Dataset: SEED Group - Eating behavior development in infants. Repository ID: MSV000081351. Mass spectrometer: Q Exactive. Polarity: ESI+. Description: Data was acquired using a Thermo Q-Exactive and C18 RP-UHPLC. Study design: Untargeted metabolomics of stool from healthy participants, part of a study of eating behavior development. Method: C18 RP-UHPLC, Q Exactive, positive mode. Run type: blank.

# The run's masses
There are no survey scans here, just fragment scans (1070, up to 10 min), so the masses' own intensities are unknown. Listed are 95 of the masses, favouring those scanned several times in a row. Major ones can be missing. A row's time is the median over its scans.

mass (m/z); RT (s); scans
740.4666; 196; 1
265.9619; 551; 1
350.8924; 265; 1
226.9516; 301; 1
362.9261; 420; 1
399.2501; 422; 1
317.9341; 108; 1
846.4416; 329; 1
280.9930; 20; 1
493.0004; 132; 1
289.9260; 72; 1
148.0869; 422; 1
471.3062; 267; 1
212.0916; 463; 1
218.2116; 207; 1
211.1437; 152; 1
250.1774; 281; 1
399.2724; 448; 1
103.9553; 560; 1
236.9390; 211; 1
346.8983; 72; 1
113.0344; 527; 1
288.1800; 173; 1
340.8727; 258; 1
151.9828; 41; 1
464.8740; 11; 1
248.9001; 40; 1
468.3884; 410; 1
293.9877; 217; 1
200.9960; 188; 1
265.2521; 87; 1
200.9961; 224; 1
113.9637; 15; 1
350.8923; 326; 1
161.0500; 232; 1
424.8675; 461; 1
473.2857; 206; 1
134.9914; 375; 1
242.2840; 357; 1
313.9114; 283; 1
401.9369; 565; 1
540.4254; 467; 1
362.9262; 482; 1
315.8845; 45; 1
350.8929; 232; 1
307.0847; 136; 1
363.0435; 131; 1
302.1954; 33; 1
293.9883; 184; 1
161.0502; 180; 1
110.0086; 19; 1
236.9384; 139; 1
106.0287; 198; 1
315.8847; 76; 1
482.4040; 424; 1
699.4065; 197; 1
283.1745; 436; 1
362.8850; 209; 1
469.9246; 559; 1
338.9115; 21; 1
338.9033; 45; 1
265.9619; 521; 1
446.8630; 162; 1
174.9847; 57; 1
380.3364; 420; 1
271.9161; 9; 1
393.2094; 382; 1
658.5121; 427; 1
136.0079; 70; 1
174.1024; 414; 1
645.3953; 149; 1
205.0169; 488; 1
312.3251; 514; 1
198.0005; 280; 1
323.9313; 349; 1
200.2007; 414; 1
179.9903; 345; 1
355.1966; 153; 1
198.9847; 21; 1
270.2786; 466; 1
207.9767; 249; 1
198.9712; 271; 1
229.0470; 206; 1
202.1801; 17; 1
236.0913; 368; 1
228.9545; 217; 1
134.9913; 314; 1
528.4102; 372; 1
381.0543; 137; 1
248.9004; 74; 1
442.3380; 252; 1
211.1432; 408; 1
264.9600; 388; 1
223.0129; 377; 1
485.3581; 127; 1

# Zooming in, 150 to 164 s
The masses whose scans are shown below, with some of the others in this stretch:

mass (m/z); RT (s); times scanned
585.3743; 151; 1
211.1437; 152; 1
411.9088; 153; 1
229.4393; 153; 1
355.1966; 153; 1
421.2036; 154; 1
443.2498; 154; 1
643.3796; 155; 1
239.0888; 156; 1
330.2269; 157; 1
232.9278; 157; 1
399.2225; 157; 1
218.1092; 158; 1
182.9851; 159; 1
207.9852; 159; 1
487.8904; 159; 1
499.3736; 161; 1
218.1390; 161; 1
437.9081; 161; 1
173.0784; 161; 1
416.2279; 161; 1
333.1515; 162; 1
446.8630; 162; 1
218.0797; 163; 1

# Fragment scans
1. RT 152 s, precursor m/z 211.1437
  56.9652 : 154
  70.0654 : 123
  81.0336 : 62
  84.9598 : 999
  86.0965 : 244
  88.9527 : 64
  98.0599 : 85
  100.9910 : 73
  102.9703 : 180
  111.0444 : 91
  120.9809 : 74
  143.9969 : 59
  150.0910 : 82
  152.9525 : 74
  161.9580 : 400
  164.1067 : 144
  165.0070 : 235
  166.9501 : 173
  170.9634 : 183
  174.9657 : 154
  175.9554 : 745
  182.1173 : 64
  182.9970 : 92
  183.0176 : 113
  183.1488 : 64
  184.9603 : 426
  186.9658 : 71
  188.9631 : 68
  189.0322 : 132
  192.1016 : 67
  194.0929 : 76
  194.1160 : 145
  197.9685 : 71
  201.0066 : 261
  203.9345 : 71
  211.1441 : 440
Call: The ion is C11H19N2O2+. This scan alone may not settle the call. Some main peaks are unassigned, so the spectrum may be mixed.

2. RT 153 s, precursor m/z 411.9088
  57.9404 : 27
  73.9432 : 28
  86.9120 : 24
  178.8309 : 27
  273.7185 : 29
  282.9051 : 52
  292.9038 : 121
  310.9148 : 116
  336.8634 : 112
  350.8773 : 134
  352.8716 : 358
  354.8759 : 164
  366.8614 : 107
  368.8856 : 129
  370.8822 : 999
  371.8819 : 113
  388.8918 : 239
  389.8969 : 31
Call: Likely inorganic or metal-containing ion. Confidence 0.80.

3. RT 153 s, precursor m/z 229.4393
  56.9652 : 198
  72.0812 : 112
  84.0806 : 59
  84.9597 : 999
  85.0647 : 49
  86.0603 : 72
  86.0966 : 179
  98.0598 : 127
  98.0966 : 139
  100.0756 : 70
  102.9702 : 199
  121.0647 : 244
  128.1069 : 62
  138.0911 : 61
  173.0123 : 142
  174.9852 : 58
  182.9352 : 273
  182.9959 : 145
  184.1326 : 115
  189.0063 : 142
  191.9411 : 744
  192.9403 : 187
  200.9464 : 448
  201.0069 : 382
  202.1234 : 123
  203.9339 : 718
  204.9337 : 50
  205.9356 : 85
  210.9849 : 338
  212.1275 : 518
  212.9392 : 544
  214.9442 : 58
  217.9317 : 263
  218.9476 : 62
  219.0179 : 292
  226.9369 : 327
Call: No confident formula. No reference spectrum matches.

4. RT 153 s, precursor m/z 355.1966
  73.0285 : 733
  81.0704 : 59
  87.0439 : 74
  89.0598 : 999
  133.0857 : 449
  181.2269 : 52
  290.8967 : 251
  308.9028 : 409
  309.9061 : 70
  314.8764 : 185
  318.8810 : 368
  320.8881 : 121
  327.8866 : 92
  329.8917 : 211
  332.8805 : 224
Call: C15H31O9+; most likely C15H30O9 as [M+H]+. No structure assigned. Confidence 0.74.
Peak assignments:
m/z 133.0857 C6H13O3+
m/z 89.0598 C4H9O2+
m/z 87.0439 C4H7O2+
m/z 81.0704 C6H9+
m/z 73.0285 C3H5O2+
Chance of each structure for C15H30O9 [M+H]+:
O=C(O)CCOCCOCCOCCOCCOCCOCCO, p=0.27
O=COCCOCCOCCOCCOCCOCCOCCO (in silico), p=0.12
none of these, p=0.61

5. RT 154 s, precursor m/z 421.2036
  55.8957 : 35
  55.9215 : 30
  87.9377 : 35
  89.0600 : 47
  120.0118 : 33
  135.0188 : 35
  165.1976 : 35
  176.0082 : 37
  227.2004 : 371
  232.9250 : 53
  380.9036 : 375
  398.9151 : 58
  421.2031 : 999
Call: The ion is C17H34NaO10+. This ion alone may not settle the call.

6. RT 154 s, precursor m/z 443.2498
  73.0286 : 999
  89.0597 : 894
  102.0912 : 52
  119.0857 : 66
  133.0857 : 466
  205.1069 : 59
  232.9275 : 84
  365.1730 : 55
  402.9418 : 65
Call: C19H39O11+; most likely C19H38O11 as [M+H]+. No structure assigned. Confidence 0.75.
Peak assignments:
m/z 205.1069 C9H17O5+
m/z 133.0857 C6H13O3+
m/z 119.0857 C9H11+
m/z 89.0597 C4H9O2+
m/z 73.0286 C3H5O2+
Chance of each structure for C19H38O11 [M+H]+:
O=COCCOCCOCCOCCOCCOCCOCCOCCOCCO (in silico), p=0.17
O=C(O)CCOCCOCCOCCOCCOCCOCCOCCOCCO, p=0.05
none of these, p=0.78

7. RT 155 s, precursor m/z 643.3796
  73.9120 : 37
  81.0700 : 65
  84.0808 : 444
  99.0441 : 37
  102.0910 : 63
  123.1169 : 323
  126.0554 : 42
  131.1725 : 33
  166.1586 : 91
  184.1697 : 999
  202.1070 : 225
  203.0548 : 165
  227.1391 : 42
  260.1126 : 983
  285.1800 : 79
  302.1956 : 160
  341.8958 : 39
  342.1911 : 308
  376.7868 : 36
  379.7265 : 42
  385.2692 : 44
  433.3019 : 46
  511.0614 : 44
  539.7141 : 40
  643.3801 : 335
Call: Low-mass fragments fit 166.1586 C11H20N+, 123.1169 C9H15+, 84.0808 C5H10N+, 81.0700 C6H9+. Candidate ion formulas, none certain: C32H55N2O11+ 0.15. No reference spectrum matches.

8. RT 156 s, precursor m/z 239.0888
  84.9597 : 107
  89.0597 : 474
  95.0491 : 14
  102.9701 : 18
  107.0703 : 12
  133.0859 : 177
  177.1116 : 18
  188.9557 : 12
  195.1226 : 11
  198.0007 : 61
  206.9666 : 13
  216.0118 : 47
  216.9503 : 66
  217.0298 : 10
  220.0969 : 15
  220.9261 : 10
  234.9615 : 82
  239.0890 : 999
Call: Tentative composition C10H16NaO5+. The call may need more than this one scan. Confidence 0.59.
Peak assignments:
m/z 239.0890 C10H16NaO5+ (precursor)
m/z 133.0859 C6H13O3+
m/z 89.0597 C4H9O2+

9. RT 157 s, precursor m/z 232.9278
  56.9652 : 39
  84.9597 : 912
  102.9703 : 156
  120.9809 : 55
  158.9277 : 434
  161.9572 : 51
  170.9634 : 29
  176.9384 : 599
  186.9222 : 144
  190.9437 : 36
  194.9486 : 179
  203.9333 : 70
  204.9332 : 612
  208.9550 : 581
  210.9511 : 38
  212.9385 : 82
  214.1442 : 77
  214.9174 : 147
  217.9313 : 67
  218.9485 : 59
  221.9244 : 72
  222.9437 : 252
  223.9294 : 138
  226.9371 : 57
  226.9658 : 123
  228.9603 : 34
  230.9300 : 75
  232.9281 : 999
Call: Likely inorganic or metal-containing ion. Confidence 0.80.

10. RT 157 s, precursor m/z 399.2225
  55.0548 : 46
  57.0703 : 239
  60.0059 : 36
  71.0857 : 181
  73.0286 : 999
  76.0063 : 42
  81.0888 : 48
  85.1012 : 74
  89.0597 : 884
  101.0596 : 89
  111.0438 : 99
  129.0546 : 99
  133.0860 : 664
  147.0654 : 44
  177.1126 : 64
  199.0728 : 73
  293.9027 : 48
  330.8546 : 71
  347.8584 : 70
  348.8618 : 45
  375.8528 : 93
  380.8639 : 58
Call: Tentative composition C17H35O10+. Confidence 0.63.
Peak assignments:
m/z 177.1126 C8H17O4+
m/z 147.0654 C6H11O4+
m/z 133.0860 C6H13O3+
m/z 129.0546 C6H9O3+
m/z 111.0438 C6H7O2+
m/z 101.0596 C5H9O2+
m/z 89.0597 C4H9O2+
m/z 85.1012 C6H13+
m/z 73.0286 C3H5O2+
m/z 71.0857 C5H11+
m/z 57.0703 C4H9+
m/z 55.0548 C4H7+
Chance of each structure for C17H34O10 [M+H]+:
O=C(O)CCOCCOCCOCCOCCOCCOCCOCCO, p=0.36
none of these, p=0.64

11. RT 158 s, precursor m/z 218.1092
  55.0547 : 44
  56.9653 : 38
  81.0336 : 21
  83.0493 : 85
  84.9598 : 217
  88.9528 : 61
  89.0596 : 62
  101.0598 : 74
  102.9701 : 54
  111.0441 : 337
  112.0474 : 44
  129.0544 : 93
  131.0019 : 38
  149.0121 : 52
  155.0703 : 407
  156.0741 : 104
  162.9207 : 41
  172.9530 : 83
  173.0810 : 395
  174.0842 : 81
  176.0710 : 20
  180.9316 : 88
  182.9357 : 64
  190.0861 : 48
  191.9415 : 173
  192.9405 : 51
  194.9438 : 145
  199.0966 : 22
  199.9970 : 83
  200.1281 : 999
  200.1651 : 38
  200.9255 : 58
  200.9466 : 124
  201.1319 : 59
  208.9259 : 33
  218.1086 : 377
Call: Tentative composition C9H14N4NaO+. The selected precursor is its M+1 isotope peak.

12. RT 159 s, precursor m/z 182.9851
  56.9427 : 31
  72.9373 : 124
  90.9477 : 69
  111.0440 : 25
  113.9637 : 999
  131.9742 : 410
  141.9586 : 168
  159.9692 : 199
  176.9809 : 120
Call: Likely inorganic or metal-containing ion. Confidence 0.80.

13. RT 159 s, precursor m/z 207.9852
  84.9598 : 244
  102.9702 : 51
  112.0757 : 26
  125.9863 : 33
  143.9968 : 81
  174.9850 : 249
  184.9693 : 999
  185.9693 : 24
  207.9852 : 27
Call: Likely inorganic or metal-containing ion. Confidence 0.80.

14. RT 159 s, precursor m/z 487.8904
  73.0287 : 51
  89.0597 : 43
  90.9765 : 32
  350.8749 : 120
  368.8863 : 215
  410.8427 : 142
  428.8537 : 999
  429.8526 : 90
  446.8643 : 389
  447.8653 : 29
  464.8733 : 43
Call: Likely inorganic or metal-containing ion. Confidence 0.80.

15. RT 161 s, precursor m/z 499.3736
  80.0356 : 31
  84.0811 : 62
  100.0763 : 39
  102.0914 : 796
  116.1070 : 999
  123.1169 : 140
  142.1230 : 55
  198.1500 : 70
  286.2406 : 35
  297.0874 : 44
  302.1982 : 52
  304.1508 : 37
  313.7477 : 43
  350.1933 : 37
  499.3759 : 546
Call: C27H51N2O6+; most likely C27H50N2O6 as [M+H]+. No structure assigned. Confidence 0.94.
Peak assignments:
m/z 499.3759 C27H51N2O6+ (precursor)
m/z 142.1230 C8H16NO+
m/z 123.1169 C9H15+
m/z 116.1070 C6H14NO+
m/z 102.0914 C5H12NO+
m/z 84.0811 C5H10N+

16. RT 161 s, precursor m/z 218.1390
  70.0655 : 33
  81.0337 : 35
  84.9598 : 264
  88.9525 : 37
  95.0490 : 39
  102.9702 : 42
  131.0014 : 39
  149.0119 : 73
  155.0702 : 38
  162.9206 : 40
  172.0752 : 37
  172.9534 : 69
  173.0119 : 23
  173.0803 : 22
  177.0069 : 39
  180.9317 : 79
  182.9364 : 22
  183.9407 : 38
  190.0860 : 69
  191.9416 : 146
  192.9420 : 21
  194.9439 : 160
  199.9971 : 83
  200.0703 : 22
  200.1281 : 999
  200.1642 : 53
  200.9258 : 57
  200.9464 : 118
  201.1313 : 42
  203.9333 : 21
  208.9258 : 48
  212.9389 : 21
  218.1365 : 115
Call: Tentative composition C10H20NO4+. Confidence 0.86.
Peak assignments:
m/z 218.1365 C10H20NO4+ (precursor)
m/z 200.1281 C10H18NO3+ (H2O lost)

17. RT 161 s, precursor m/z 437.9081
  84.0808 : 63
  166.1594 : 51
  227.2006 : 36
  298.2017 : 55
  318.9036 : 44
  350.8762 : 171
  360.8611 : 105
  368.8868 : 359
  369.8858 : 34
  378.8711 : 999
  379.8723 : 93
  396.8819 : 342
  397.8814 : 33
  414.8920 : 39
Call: Likely inorganic or metal-containing ion. Confidence 0.80.

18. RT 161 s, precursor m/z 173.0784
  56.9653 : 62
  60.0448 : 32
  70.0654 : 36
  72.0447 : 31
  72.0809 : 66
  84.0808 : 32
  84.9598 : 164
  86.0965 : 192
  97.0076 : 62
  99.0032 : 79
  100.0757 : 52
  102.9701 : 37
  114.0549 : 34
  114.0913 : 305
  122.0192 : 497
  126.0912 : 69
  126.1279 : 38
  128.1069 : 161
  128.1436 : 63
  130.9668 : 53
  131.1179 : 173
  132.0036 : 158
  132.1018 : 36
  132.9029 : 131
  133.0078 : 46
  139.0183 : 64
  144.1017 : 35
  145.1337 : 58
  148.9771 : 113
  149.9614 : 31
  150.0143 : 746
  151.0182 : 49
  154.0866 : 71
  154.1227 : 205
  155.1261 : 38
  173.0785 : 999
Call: Low-mass fragments fit 100.0757 C5H10NO+. No confident formula. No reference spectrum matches.

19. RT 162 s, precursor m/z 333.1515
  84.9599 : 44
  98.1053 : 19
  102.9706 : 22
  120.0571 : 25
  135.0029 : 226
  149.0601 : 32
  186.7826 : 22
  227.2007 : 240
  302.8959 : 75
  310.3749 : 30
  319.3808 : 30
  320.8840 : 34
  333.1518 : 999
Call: The ion is C13H26NaO8+. This ion alone may not settle the call.

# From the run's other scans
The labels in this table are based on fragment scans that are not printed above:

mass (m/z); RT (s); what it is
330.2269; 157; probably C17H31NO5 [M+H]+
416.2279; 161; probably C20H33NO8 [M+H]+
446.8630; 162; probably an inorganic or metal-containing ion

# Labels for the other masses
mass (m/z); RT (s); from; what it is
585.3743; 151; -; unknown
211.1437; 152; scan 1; probably C11H19N2O2+ (the spectrum may be mixed)
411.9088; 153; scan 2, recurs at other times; probably an inorganic or metal-containing ion (perhaps background, or a peak's tail)
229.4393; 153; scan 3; unknown
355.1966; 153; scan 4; probably C15H30O9 [M+H]+
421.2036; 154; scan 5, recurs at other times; probably C17H34NaO10+ (perhaps background, or a peak's tail)
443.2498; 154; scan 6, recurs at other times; probably C19H38O11 [M+H]+ (perhaps background, or a peak's tail)
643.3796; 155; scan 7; unknown
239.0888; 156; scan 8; tentatively C10H16NaO5+
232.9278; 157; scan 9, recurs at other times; probably an inorganic or metal-containing ion (perhaps background, or a peak's tail)
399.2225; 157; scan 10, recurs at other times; tentatively C17H35O10+ (perhaps background, or a peak's tail)
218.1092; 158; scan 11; perhaps an isotope peak of C9H14N4NaO+
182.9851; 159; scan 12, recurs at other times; probably an inorganic or metal-containing ion (perhaps background, or a peak's tail)
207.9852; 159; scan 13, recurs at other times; probably an inorganic or metal-containing ion (perhaps background, or a peak's tail)
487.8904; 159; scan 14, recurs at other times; probably an inorganic or metal-containing ion (perhaps background, or a peak's tail)
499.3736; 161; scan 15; probably C27H50N2O6 [M+H]+
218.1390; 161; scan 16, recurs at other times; tentatively C10H20NO4+ (perhaps background, or a peak's tail)
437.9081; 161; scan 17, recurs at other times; probably an inorganic or metal-containing ion (perhaps background, or a peak's tail)
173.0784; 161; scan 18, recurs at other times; unknown (perhaps background, or a peak's tail)
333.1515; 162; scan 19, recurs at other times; probably C13H26NaO8+ (perhaps background, or a peak's tail)
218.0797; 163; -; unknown